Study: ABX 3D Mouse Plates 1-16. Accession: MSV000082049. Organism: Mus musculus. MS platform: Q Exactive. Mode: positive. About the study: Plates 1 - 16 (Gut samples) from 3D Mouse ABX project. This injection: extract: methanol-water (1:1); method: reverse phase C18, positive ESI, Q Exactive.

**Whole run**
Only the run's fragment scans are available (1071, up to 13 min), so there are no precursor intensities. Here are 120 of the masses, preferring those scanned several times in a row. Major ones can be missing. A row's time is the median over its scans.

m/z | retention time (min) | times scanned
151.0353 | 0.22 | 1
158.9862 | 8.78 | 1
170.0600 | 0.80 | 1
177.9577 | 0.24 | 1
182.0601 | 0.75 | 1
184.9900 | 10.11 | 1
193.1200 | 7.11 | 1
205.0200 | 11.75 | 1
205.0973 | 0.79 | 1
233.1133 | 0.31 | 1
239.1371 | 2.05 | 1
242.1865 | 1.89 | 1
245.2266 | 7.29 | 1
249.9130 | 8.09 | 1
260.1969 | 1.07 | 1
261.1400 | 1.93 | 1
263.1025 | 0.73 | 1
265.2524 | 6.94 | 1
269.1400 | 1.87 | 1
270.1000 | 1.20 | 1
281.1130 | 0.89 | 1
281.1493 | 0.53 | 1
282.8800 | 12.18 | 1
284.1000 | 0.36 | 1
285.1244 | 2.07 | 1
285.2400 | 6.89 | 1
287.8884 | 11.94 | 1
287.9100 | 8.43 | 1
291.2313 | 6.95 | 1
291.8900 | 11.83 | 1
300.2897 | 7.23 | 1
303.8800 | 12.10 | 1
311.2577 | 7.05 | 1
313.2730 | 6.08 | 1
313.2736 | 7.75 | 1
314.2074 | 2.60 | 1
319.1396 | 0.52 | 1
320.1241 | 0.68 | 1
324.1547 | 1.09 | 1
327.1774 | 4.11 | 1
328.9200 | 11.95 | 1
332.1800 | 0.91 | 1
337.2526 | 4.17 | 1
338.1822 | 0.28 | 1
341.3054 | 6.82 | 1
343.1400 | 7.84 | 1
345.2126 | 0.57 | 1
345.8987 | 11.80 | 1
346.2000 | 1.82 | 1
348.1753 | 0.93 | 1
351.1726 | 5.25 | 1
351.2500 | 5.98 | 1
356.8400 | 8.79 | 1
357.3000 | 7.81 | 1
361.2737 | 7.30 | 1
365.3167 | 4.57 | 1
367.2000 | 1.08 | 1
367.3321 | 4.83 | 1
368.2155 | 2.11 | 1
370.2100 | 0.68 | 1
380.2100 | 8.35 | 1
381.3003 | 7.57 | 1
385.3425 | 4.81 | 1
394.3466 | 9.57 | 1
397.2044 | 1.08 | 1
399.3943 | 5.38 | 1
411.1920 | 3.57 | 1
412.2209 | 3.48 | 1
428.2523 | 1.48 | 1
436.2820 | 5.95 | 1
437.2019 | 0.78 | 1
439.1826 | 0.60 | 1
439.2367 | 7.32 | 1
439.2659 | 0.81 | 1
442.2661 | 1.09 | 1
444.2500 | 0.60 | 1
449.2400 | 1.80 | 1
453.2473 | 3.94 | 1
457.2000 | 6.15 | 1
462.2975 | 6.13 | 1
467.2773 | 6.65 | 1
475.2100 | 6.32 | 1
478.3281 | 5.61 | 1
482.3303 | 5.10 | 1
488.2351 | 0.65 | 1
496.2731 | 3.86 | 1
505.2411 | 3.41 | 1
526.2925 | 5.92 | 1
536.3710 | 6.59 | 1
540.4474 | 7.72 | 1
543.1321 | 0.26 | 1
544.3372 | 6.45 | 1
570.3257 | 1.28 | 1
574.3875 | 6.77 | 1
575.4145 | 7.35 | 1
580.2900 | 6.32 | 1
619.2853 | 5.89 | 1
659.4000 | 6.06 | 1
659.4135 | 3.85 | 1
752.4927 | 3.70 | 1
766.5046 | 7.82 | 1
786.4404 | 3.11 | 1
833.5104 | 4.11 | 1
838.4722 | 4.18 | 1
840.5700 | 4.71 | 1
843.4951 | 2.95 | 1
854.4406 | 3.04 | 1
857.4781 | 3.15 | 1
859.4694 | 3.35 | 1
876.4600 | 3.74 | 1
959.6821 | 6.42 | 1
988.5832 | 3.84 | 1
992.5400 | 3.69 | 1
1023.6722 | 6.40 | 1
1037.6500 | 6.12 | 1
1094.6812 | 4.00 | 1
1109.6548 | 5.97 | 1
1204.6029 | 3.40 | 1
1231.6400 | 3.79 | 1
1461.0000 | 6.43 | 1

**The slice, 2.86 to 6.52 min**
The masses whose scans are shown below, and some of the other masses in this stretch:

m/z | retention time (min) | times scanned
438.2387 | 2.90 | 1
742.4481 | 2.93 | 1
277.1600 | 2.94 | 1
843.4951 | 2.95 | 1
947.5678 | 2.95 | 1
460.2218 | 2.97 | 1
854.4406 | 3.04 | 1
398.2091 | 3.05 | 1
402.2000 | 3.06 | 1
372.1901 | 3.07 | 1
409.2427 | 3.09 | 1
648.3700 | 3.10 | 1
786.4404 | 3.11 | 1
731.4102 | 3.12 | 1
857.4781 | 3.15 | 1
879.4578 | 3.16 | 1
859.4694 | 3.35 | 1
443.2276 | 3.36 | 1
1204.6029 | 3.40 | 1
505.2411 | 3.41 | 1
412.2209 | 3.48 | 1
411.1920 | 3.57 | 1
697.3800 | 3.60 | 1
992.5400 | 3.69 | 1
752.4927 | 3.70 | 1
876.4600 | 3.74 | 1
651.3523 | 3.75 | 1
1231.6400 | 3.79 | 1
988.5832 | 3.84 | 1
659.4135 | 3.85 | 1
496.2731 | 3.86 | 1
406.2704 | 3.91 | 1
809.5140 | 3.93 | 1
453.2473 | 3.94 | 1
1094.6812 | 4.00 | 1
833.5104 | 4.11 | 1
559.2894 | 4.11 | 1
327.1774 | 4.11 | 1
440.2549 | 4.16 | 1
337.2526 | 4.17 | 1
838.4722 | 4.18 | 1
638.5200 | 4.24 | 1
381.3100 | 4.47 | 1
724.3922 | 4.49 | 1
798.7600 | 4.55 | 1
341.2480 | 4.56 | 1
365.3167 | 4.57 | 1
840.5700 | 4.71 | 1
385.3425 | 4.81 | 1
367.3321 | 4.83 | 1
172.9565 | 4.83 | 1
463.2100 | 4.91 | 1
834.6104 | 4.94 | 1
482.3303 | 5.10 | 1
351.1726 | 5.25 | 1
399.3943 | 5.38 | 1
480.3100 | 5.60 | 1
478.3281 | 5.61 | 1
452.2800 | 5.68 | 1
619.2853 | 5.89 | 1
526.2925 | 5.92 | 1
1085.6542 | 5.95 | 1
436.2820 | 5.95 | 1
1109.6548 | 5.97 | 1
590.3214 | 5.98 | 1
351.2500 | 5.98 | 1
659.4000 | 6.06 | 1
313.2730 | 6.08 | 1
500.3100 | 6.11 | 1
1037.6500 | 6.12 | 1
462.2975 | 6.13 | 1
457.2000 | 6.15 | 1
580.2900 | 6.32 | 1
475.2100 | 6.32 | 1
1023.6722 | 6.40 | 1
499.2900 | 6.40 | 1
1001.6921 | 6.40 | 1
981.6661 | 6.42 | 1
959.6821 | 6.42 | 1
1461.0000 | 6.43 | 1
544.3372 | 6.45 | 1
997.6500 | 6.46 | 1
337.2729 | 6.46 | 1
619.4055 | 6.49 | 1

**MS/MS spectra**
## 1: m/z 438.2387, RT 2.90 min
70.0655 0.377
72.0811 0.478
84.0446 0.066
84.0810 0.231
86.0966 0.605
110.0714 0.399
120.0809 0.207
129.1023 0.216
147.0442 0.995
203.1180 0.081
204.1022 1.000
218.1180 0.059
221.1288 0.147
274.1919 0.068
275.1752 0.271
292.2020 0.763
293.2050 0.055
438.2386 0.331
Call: [M+H]+ of C25H31N3O4; best candidate, uncertain: Dicoumaroyl Spermidine, O=C(C=Cc1ccc(O)cc1)NCCCCNCCCNC(=O)C=Cc1ccc(O)cc1.
Fragment ions:
- 438.2386 C25H32N3O4+ (precursor)
- 292.2020 C16H26N3O2+
- 275.1752 C16H23N2O2+
- 274.1919 C16H24N3O+
- 221.1288 C12H17N2O2+
- 218.1180 C13H16NO2+
- 204.1022 C12H14NO2+
- 203.1180 C12H15N2O+
- 147.0442 C9H7O2+
- 129.1023 C6H13N2O+
- 120.0809 C8H10N+
- 110.0714 C5H8N3+
- 86.0966 C5H12N+
- 84.0810 C5H10N+
- 84.0446 C4H6NO+
- 72.0811 C4H10N+
- 70.0655 C4H8N+
Candidates for C25H31N3O4 [M+H]+, with the chance of each:
- Dicoumaroyl Spermidine, O=C(C=Cc1ccc(O)cc1)NCCCCNCCCNC(=O)C=Cc1ccc(O)cc1 (50%)
- O=C1CC(c2ccc(O)cc2)NCCCN(C(=O)C=Cc2ccc(O)cc2)CCCCN1 (9%)
- O=C1CC(c2ccc(O)cc2)NCCCCN(C(=O)C=Cc2ccc(O)cc2)CCCN1 (in silico) (3%)
- not listed (38%)

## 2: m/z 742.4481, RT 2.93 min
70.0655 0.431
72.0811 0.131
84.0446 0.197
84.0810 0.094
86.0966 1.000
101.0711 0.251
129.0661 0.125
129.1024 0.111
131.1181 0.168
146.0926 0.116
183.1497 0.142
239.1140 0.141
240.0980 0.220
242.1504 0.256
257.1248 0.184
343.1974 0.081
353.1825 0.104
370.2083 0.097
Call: Tentative composition C38H60N7O8+. A better scan would help confirm this.
Fragment ions:
- 370.2083 C16H28N5O5+
- 353.1825 C16H25N4O5+
- 343.1974 C15H27N4O5+
- 257.1248 C10H17N4O4+
- 242.1504 C11H20N3O3+
- 240.0980 C10H14N3O4+
- 239.1140 C10H15N4O3+
- 183.1497 C10H19N2O+
- 146.0926 C5H12N3O2+
- 131.1181 C6H15N2O+
- 129.1024 C6H13N2O+
- 129.0661 C5H9N2O2+
- 101.0711 C4H9N2O+
- 86.0966 C5H12N+
- 84.0810 C5H10N+
- 84.0446 C4H6NO+
- 72.0811 C4H10N+
- 70.0655 C4H8N+

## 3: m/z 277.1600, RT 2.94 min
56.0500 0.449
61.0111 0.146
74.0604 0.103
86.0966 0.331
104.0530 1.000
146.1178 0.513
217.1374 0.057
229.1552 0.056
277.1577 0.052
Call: Low-mass fragments fit 146.1178 C7H16NO2+, 86.0966 C5H12N+, 74.0604 C3H8NO+, 56.0500 C3H6N+. Possible markers: 86.0966 (leucine or isoleucine immonium). No formula scored well. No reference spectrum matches.

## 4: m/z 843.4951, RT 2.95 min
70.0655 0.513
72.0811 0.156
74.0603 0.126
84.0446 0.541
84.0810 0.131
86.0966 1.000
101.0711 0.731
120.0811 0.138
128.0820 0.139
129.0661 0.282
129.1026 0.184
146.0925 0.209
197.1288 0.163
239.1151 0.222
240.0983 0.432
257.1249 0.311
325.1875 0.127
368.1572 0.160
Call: Low-mass fragments fit 146.0925 C5H12N3O2+, 129.1026 C6H13N2O+, 129.0661 C5H9N2O2+, 128.0820 C5H10N3O+, 120.0811 C8H10N+, 101.0711 C4H9N2O+, 86.0966 C5H12N+, 84.0810 C5H10N+, 84.0446 C4H6NO+, 74.0603 C3H8NO+, 72.0811 C4H10N+, 70.0655 C4H8N+. Possible markers: 86.0966 (leucine or isoleucine immonium), 84.0446 (glutamate or glutamine fragment), 70.0655 (proline immonium). No formula scored well. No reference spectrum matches.

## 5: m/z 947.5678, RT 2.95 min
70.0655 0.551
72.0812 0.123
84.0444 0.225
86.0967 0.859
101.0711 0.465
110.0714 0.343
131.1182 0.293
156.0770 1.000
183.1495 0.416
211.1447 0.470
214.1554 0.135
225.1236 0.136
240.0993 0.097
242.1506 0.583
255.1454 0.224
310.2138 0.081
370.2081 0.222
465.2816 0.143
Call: Low-mass fragments fit 156.0770 C6H10N3O2+, 131.1182 C6H15N2O+, 110.0714 C5H8N3+, 101.0711 C4H9N2O+, 86.0967 C5H12N+, 84.0444 C4H6NO+, 72.0812 C4H10N+, 70.0655 C4H8N+. Possible markers: 110.0714 (histidine immonium), 86.0967 (leucine or isoleucine immonium), 84.0444 (glutamate or glutamine fragment). No formula scored well. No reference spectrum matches.

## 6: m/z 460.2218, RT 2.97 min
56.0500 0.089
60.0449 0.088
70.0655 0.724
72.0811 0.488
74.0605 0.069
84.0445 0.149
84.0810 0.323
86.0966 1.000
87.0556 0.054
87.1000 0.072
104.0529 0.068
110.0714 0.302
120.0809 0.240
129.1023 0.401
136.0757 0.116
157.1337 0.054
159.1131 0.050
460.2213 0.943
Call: Appears at about the same time as scan 1, and together they fit one molecule, C25H31N3O4, as [M+H]+ there and [M+Na]+ here. That would make the ion C25H31N3NaO4+.
Fragment ions:
- 460.2213 C25H31N3NaO4+ (precursor)
- 159.1131 C7H15N2O2+
- 157.1337 C8H17N2O+
- 136.0757 C8H10NO+
- 129.1023 C6H13N2O+
- 120.0809 C8H10N+
- 110.0714 C5H8N3+
- 87.0556 C3H7N2O+
- 86.0966 C5H12N+
- 84.0810 C5H10N+
- 84.0445 C4H6NO+
- 74.0605 C3H8NO+
- 72.0811 C4H10N+
- 70.0655 C4H8N+
- 60.0449 C2H6NO+
- 56.0500 C3H6N+
Candidates for C25H31N3O4 [M+Na]+, with the chance of each:
- Dicoumaroyl Spermidine, O=C(C=Cc1ccc(O)cc1)NCCCCNCCCNC(=O)C=Cc1ccc(O)cc1 (14%)
- O=C1CC(c2ccc(O)cc2)NCCCN(C(=O)C=Cc2ccc(O)cc2)CCCCN1 (13%)
- Lunarine, O=C1CCC23C=CC(=O)NCCCCNCCCNC(=O)C=Cc4ccc(c2c4)OC3C1 (8%)
- not listed (65%)

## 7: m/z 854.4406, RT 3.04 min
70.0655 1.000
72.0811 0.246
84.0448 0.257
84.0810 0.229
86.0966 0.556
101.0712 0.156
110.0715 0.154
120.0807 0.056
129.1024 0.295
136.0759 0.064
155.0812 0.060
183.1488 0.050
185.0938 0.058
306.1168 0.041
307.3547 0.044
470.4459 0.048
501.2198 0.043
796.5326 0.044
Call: Low-mass fragments fit 136.0759 C8H10NO+, 129.1024 C6H13N2O+, 120.0807 C8H10N+, 110.0715 C5H8N3+, 101.0712 C4H9N2O+, 86.0966 C5H12N+, 84.0810 C5H10N+, 84.0448 C4H6NO+, 72.0811 C4H10N+, 70.0655 C4H8N+. Possible markers: 110.0715 (histidine immonium), 86.0966 (leucine or isoleucine immonium), 84.0810 (lysine or pipecolate immonium). No formula scored well. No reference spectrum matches.

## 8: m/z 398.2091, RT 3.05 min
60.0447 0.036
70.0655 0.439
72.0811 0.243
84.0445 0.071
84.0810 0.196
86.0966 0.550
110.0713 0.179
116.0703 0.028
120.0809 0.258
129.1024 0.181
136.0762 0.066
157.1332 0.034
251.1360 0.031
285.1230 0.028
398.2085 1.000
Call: Low-mass fragments fit 136.0762 C8H10NO+, 129.1024 C6H13N2O+, 120.0809 C8H10N+, 116.0703 C5H10NO2+, 110.0713 C5H8N3+, 86.0966 C5H12N+, 84.0810 C5H10N+, 84.0445 C4H6NO+, 72.0811 C4H10N+, 70.0655 C4H8N+, 60.0447 C2H6NO+. Possible markers: 120.0809 (phenylalanine immonium), 110.0713 (histidine immonium), 86.0966 (leucine or isoleucine immonium). No formula scored well. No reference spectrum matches.

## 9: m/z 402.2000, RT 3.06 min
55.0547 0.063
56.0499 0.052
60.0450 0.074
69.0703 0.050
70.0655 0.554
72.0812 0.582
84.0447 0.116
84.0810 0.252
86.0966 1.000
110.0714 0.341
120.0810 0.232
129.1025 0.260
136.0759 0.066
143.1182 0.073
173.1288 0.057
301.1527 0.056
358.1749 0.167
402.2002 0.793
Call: C19H29N3NaO5+; most likely C19H29N3O5 as [M+Na]+. No structure assigned. This ion alone may not settle the call.
Fragment ions:
- 402.2002 C19H29N3NaO5+ (precursor)
- 358.1749 C17H25N3NaO4+ (loss of C2H4O)
- 301.1527 C15H22N2NaO3+
- 173.1288 C8H17N2O2+
- 143.1182 C7H15N2O+
- 136.0759 C8H10NO+
- 129.1025 C6H13N2O+
- 120.0810 C8H10N+
- 110.0714 C5H8N3+
- 86.0966 C5H12N+
- 84.0810 C5H10N+
- 84.0447 C4H6NO+
- 72.0812 C4H10N+
- 70.0655 C4H8N+
- 69.0703 C5H9+
- 60.0450 C2H6NO+
- 56.0499 C3H6N+
- 55.0547 C4H7+

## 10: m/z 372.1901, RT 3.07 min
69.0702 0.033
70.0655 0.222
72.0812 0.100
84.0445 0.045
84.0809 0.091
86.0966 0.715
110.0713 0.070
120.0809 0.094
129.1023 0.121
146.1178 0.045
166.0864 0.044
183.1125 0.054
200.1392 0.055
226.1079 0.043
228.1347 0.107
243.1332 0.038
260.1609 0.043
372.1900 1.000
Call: Tentatively Ala-Leu-Phe, CC(C)CC(NC(=O)C(C)N)C(=O)NC(Cc1ccccc1)C(=O)O or a related isomer (C18H27N3O4, [M+Na]+). This ion alone may not settle the call.
Fragment ions:
- 372.1900 C18H27N3NaO4+ (precursor)
- 260.1609 C11H22N3O4+
- 228.1347 C10H18N3O3+
- 226.1079 C11H16NO4+
- 200.1392 C9H18N3O2+
- 183.1125 C9H15N2O2+
- 166.0864 C9H12NO2+
- 146.1178 C7H16NO2+
- 129.1023 C6H13N2O+
- 120.0809 C8H10N+
- 110.0713 C5H8N3+
- 86.0966 C5H12N+
- 84.0809 C5H10N+
- 84.0445 C4H6NO+
- 72.0812 C4H10N+
- 70.0655 C4H8N+
- 69.0702 C5H9+

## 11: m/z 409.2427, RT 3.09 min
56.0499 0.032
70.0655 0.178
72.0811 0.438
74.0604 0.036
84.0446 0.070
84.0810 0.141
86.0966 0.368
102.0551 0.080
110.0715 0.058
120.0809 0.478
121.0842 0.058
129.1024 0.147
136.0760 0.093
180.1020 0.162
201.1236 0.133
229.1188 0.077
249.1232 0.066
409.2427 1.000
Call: C18H34N4NaO5+; most likely C18H34N4O5 as [M+Na]+. No structure assigned. This ion alone may not settle the call.
Fragment ions:
- 409.2427 C18H34N4NaO5+ (precursor)
- 229.1188 C10H17N2O4+
- 201.1236 C9H17N2O3+
- 180.1020 C10H14NO2+
- 136.0760 C8H10NO+
- 129.1024 C6H13N2O+
- 120.0809 C8H10N+
- 110.0715 C5H8N3+
- 102.0551 C4H8NO2+
- 86.0966 C5H12N+
- 84.0810 C5H10N+
- 84.0446 C4H6NO+
- 74.0604 C3H8NO+
- 72.0811 C4H10N+
- 70.0655 C4H8N+
- 56.0499 C3H6N+

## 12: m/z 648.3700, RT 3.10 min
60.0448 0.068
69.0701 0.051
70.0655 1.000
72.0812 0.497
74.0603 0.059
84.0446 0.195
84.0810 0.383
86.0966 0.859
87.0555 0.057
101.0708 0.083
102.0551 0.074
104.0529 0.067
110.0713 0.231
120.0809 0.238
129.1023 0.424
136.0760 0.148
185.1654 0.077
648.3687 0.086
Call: Tentative composition C29H51N7NaO8+. This ion alone may not settle the call.
Fragment ions:
- 648.3687 C29H51N7NaO8+ (precursor)
- 185.1654 C10H21N2O+
- 136.0760 C8H10NO+
- 129.1023 C6H13N2O+
- 120.0809 C8H10N+
- 110.0713 C5H8N3+
- 102.0551 C4H8NO2+
- 101.0708 C4H9N2O+
- 87.0555 C3H7N2O+
- 86.0966 C5H12N+
- 84.0810 C5H10N+
- 84.0446 C4H6NO+
- 74.0603 C3H8NO+
- 72.0812 C4H10N+
- 70.0655 C4H8N+
- 69.0701 C5H9+
- 60.0448 C2H6NO+

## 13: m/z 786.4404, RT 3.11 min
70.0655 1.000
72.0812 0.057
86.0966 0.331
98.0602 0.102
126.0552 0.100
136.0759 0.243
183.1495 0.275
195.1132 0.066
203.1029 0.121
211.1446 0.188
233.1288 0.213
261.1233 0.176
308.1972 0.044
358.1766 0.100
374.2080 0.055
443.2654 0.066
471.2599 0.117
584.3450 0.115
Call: C39H60N7O10+; most likely C39H59N7O10 as [M+H]+. No structure assigned.
Fragment ions:
- 308.1972 C16H26N3O3+
- 261.1233 C14H17N2O3+
- 233.1288 C13H17N2O2+
- 211.1446 C11H19N2O2+
- 203.1029 C8H15N2O4+
- 195.1132 C10H15N2O2+
- 183.1495 C10H19N2O+
- 136.0759 C8H10NO+
- 126.0552 C6H8NO2+
- 98.0602 C5H8NO+
- 86.0966 C5H12N+
- 72.0812 C4H10N+
- 70.0655 C4H8N+

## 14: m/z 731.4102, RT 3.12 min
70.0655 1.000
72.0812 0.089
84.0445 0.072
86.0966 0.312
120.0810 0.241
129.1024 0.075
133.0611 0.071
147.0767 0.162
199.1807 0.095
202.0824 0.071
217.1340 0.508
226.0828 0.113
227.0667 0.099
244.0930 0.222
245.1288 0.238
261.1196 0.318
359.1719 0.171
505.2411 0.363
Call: Tentative composition C35H55N8O9+.
Fragment ions:
- 505.2411 C23H33N6O7+
- 261.1196 C9H17N4O5+
- 245.1288 C14H17N2O2+
- 244.0930 C9H14N3O5+
- 227.0667 C9H11N2O5+
- 226.0828 C9H12N3O4+
- 217.1340 C13H17N2O+
- 202.0824 C7H12N3O4+
- 199.1807 C11H23N2O+
- 147.0767 C5H11N2O3+
- 133.0611 C4H9N2O3+
- 129.1024 C6H13N2O+
- 120.0810 C8H10N+
- 86.0966 C5H12N+
- 84.0445 C4H6NO+
- 72.0812 C4H10N+
- 70.0655 C4H8N+

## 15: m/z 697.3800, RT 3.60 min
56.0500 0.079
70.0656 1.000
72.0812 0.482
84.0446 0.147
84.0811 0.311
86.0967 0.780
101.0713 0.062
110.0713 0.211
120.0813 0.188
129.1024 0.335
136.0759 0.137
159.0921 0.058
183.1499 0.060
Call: Low-mass fragments fit 159.0921 C10H11N2+, 136.0759 C8H10NO+, 129.1024 C6H13N2O+, 120.0813 C8H10N+, 110.0713 C5H8N3+, 101.0713 C4H9N2O+, 86.0967 C5H12N+, 84.0811 C5H10N+, 84.0446 C4H6NO+, 72.0812 C4H10N+, 70.0656 C4H8N+, 56.0500 C3H6N+. Possible markers: 120.0813 (phenylalanine immonium), 110.0713 (histidine immonium), 86.0967 (leucine or isoleucine immonium). No formula scored well. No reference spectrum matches.

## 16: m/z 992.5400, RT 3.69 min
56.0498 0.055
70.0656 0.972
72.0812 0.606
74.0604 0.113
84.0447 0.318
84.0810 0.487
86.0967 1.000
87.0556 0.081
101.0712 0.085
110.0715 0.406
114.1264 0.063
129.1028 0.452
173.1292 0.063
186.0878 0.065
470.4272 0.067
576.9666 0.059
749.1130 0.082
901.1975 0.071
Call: Tentative composition C52H83N2O12S2+. The selected precursor is its M+1 isotope peak.

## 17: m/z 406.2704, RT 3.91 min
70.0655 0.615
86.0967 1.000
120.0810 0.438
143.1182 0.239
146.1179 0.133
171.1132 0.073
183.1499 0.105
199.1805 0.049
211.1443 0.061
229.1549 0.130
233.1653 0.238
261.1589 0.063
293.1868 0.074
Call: Formula candidates: C22H36N3O4+ 0.65. If right, neutral C22H35N3O4, [M+H]+. Assuming C22H36N3O4+: assigned product ions: 293.1868 C16H25N2O3+, 233.1653 C14H21N2O+, 229.1549 C11H21N2O3+, 211.1443 C11H19N2O2+, 199.1805 C11H23N2O+, 183.1499 C10H19N2O+, 171.1132 C8H15N2O2+, 146.1179 C7H16NO2+, 143.1182 C7H15N2O+, 120.0810 C8H10N+, 86.0967 C5H12N+, 70.0655 C4H8N+. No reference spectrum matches.

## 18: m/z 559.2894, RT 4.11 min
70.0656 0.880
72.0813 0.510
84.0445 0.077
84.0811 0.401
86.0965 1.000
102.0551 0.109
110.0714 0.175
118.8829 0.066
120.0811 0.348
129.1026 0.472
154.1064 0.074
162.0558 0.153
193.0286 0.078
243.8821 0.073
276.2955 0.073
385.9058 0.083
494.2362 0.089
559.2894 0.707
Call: C30H40N4NaO5+; most likely C30H40N4O5 as [M+Na]+. No structure assigned. This ion alone may not settle the call.
Fragment ions:
- 559.2894 C30H40N4NaO5+ (precursor)
- 162.0558 C9H8NO2+
- 129.1026 C6H13N2O+
- 120.0811 C8H10N+
- 110.0714 C5H8N3+
- 102.0551 C4H8NO2+
- 86.0965 C5H12N+
- 84.0811 C5H10N+
- 84.0445 C4H6NO+
- 72.0813 C4H10N+
- 70.0656 C4H8N+

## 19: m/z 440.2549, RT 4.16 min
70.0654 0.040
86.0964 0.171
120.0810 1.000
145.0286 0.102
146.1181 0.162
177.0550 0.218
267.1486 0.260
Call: Formula candidates: C25H34N3O4+ 0.65. If right, neutral C25H33N3O4, [M+H]+. Assuming C25H34N3O4+: peaks explained: 267.1486 C17H19N2O+, 177.0550 C10H9O3+, 146.1181 C7H16NO2+, 145.0286 C9H5O2+, 120.0810 C8H10N+, 86.0964 C5H12N+, 70.0654 C4H8N+. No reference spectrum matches.

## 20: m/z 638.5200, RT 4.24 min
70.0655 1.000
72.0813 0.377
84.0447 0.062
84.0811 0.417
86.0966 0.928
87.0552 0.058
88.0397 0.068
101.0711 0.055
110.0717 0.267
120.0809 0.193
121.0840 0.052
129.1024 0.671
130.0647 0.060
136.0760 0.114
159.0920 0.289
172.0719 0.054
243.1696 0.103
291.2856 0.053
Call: Low-mass fragments fit 172.0719 C6H10N3O3+, 159.0920 C10H11N2+, 136.0760 C8H10NO+, 130.0647 C9H8N+, 129.1024 C6H13N2O+, 120.0809 C8H10N+, 110.0717 C5H8N3+, 101.0711 C4H9N2O+, 88.0397 C3H6NO2+, 87.0552 C3H7N2O+, 86.0966 C5H12N+, 84.0811 C5H10N+, 84.0447 C4H6NO+, 72.0813 C4H10N+, 70.0655 C4H8N+. Possible markers: 159.0920 (tryptophan immonium), 120.0809 (phenylalanine immonium), 110.0717 (histidine immonium). No formula scored well. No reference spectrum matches.

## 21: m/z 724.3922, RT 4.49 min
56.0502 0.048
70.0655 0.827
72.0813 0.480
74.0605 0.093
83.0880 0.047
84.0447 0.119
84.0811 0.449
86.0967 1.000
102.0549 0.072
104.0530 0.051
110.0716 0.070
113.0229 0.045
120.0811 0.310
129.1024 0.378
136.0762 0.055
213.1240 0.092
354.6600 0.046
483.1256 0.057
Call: Low-mass fragments fit 136.0762 C8H10NO+, 129.1024 C6H13N2O+, 120.0811 C8H10N+, 110.0716 C5H8N3+, 102.0549 C4H8NO2+, 86.0967 C5H12N+, 84.0811 C5H10N+, 84.0447 C4H6NO+, 74.0605 C3H8NO+, 72.0813 C4H10N+, 70.0655 C4H8N+. Possible markers: 120.0811 (phenylalanine immonium), 86.0967 (leucine or isoleucine immonium), 84.0811 (lysine or pipecolate immonium). No formula scored well. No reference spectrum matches.

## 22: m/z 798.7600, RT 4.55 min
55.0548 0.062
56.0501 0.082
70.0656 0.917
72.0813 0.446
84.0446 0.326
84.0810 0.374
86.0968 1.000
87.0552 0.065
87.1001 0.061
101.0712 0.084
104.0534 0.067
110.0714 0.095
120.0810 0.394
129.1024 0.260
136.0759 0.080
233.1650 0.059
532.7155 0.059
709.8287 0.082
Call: Low-mass fragments fit 136.0759 C8H10NO+, 129.1024 C6H13N2O+, 120.0810 C8H10N+, 110.0714 C5H8N3+, 101.0712 C4H9N2O+, 87.0552 C3H7N2O+, 86.0968 C5H12N+, 84.0810 C5H10N+, 84.0446 C4H6NO+, 72.0813 C4H10N+, 70.0656 C4H8N+, 56.0501 C3H6N+, 55.0548 C4H7+. Possible markers: 120.0810 (phenylalanine immonium), 86.0968 (leucine or isoleucine immonium), 84.0810 (lysine or pipecolate immonium). No formula scored well. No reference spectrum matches.

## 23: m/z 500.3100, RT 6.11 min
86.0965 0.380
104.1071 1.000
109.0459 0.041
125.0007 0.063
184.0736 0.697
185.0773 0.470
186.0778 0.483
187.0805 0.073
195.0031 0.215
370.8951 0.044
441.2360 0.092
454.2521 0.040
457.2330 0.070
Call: Low-mass fragments fit 104.1071 C5H14NO+, 86.0965 C5H12N+. Possible markers: 104.1071 (choline). No formula scored well. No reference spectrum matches.

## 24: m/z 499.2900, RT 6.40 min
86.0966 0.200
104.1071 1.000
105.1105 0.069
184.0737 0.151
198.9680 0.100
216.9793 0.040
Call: Low-mass fragments fit 104.1071 C5H14NO+, 86.0966 C5H12N+. Possible markers: 104.1071 (choline). No formula scored well. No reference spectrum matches.

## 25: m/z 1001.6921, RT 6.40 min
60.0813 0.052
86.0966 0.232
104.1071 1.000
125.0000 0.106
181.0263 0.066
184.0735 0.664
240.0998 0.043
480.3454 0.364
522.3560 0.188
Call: Low-mass fragments fit 104.1071 C5H14NO+, 86.0966 C5H12N+, 60.0813 C3H10N+. Possible markers: 104.1071 (choline). No formula scored well. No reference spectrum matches.

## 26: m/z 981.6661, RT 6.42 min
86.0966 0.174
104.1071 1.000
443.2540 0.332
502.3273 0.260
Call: A weak lead: LPC O-16:1, C24H50NO6P, [2M+Na]+. This ion alone may not settle the call.
Fragment ions:
- 502.3273 C24H50NNaO6P+
- 104.1071 C5H14NO+
- 86.0966 C5H12N+

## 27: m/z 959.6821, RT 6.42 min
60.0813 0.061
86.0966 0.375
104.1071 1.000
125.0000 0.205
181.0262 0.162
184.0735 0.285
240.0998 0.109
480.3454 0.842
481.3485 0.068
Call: Elutes with scan 26, and the two masses fit one molecule, C24H50NO6P, as [2M+Na]+ there and [2M+H]+ here. So this ion is probably C48H101N2O12P2+.
Fragment ions:
- 480.3454 C24H51NO6P+
- 240.0998 C8H19NO5P+
- 184.0735 C5H15NO4P+
- 181.0262 C5H10O5P+
- 125.0000 C2H6O4P+
- 104.1071 C5H14NO+
- 86.0966 C5H12N+
- 60.0813 C3H10N+

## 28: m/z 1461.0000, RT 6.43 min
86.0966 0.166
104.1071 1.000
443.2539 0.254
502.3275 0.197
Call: Low-mass fragments fit 104.1071 C5H14NO+, 86.0966 C5H12N+. Possible markers: 104.1071 (choline), 86.0966 (leucine or isoleucine immonium). No formula scored well. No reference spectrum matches.

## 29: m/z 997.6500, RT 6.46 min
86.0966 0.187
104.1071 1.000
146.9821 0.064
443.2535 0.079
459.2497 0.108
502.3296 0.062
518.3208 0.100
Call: Low-mass fragments fit 104.1071 C5H14NO+, 86.0966 C5H12N+. Possible markers: 104.1071 (choline), 86.0966 (leucine or isoleucine immonium). No formula scored well. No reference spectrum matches.

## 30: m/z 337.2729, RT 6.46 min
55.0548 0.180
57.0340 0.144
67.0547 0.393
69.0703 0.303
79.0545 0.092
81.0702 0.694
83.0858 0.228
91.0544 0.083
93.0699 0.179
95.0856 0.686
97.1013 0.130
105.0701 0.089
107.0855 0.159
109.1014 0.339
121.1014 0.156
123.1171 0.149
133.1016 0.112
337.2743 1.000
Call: Likely the lipid MG 18:2 (C21H38O4, [M+H-H2O]+).
Fragment ions:
- 337.2743 C21H37O3+ (precursor)
- 133.1016 C10H13+
- 123.1171 C9H15+
- 121.1014 C9H13+
- 109.1014 C8H13+
- 107.0855 C8H11+
- 105.0701 C8H9+
- 97.1013 C7H13+
- 95.0856 C7H11+
- 93.0699 C7H9+
- 91.0544 C7H7+
- 83.0858 C6H11+
- 81.0702 C6H9+
- 79.0545 C6H7+
- 69.0703 C5H9+
- 67.0547 C5H7+
- 57.0340 C3H5O+
- 55.0548 C4H7+

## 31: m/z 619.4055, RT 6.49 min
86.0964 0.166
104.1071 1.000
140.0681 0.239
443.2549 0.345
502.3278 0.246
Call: Low-mass fragments fit 104.1071 C5H14NO+, 86.0964 C5H12N+. Possible markers: 104.1071 (choline), 86.0964 (leucine or isoleucine immonium). No formula scored well. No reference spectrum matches.

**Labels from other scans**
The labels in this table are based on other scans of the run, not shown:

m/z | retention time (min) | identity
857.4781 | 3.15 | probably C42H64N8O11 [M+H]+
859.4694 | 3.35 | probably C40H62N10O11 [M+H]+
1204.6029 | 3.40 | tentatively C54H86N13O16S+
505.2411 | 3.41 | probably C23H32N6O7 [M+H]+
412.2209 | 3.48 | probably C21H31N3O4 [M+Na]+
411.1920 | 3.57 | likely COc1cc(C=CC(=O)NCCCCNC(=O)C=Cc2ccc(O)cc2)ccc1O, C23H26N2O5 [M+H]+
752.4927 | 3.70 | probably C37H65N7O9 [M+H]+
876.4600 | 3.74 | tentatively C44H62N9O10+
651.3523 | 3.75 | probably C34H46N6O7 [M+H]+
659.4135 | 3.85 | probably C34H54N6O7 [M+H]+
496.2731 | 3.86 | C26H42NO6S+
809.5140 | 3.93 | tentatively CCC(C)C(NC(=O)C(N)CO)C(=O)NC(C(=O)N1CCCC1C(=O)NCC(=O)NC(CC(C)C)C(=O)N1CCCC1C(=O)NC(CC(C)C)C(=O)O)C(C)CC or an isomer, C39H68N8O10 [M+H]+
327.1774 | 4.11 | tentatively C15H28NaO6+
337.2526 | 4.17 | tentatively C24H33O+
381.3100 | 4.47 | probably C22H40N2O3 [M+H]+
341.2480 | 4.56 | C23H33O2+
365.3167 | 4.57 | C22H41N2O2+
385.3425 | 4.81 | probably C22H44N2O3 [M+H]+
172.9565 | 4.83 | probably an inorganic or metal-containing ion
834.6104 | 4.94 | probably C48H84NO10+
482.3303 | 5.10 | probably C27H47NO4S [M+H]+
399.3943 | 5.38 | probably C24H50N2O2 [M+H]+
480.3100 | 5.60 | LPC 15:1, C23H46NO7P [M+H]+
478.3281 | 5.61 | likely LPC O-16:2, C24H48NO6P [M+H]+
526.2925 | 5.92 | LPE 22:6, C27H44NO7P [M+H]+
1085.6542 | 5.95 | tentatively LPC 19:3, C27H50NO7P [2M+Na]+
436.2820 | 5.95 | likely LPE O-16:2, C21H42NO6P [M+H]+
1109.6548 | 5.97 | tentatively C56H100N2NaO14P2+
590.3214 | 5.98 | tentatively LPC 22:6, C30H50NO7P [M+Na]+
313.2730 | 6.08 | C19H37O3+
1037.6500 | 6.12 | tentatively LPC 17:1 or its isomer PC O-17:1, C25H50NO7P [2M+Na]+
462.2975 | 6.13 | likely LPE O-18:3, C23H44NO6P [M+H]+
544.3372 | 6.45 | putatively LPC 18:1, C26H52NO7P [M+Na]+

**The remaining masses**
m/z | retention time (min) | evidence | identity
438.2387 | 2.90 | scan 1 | tentatively Dicoumaroyl Spermidine, C25H31N3O4 [M+H]+
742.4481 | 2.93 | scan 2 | tentatively C38H60N7O8+
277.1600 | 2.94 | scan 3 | unlabelled
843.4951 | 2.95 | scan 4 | unlabelled
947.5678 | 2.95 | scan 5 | unlabelled
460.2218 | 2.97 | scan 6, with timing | probably [M+Na]+ of the molecule that gives 438.2387 (tentatively Dicoumaroyl Spermidine)
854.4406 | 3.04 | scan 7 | unlabelled
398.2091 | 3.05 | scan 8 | unlabelled
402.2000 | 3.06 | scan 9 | probably C19H29N3O5 [M+Na]+
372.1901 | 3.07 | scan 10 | tentatively Ala-Leu-Phe or an isomer, C18H27N3O4 [M+Na]+
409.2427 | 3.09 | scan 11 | probably C18H34N4O5 [M+Na]+
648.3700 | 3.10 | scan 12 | tentatively C29H51N7NaO8+
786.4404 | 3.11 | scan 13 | probably C39H59N7O10 [M+H]+
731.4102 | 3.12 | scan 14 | tentatively C35H55N8O9+
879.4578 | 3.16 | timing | probably [M+Na]+ of the molecule that gives 857.4781 (C42H64N8O11)
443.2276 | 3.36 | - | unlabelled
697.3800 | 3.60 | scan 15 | unlabelled
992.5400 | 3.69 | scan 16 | perhaps an isotope peak of C52H83N2O12S2+
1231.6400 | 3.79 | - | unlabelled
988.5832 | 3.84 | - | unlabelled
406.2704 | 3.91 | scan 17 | unlabelled
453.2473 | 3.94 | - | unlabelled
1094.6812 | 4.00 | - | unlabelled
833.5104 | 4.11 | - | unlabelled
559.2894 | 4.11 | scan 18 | probably C30H40N4O5 [M+Na]+
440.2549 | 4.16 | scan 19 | unlabelled
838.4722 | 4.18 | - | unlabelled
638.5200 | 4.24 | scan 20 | unlabelled
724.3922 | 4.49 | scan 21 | unlabelled
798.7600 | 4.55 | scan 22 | unlabelled
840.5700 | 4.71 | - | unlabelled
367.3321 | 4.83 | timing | probably [M+H-H2O]+ of the molecule that gives 385.3425 (C22H44N2O3)
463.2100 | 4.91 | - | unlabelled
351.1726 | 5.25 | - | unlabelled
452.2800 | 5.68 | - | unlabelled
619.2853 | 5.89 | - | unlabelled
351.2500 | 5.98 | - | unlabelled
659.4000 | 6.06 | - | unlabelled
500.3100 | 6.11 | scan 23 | unlabelled
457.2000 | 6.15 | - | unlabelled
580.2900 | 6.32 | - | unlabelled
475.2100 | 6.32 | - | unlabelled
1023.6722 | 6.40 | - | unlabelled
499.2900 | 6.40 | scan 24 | unlabelled
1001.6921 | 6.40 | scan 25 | unlabelled
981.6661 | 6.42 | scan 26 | tentatively LPC O-16:1, C24H50NO6P [2M+Na]+
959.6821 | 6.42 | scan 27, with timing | probably [2M+H]+ of the molecule that gives 981.6661 (tentatively LPC O-16:1)
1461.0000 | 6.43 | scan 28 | unlabelled
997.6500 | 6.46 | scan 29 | unlabelled
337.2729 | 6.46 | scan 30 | likely MG 18:2, C21H38O4 [M+H-H2O]+
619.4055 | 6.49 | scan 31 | unlabelled

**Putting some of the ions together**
- At 2.90 min, 2 masses probably come from one molecule, tentatively Dicoumaroyl Spermidine (C25H31N3O4): 438.2387 [M+H]+ and 460.2218 [M+Na]+.
- At 3.15 min, 2 masses probably come from one molecule, C42H64N8O11: 857.4781 [M+H]+ and 879.4578 [M+Na]+.
- At 4.81 min, 2 masses probably come from one molecule, C22H44N2O3: 385.3425 [M+H]+ and 367.3321 [M+H-H2O]+.
- At 6.42 min, 2 masses probably come from one molecule, tentatively LPC O-16:1 (C24H50NO6P): 981.6661 [2M+Na]+ and 959.6821 [2M+H]+.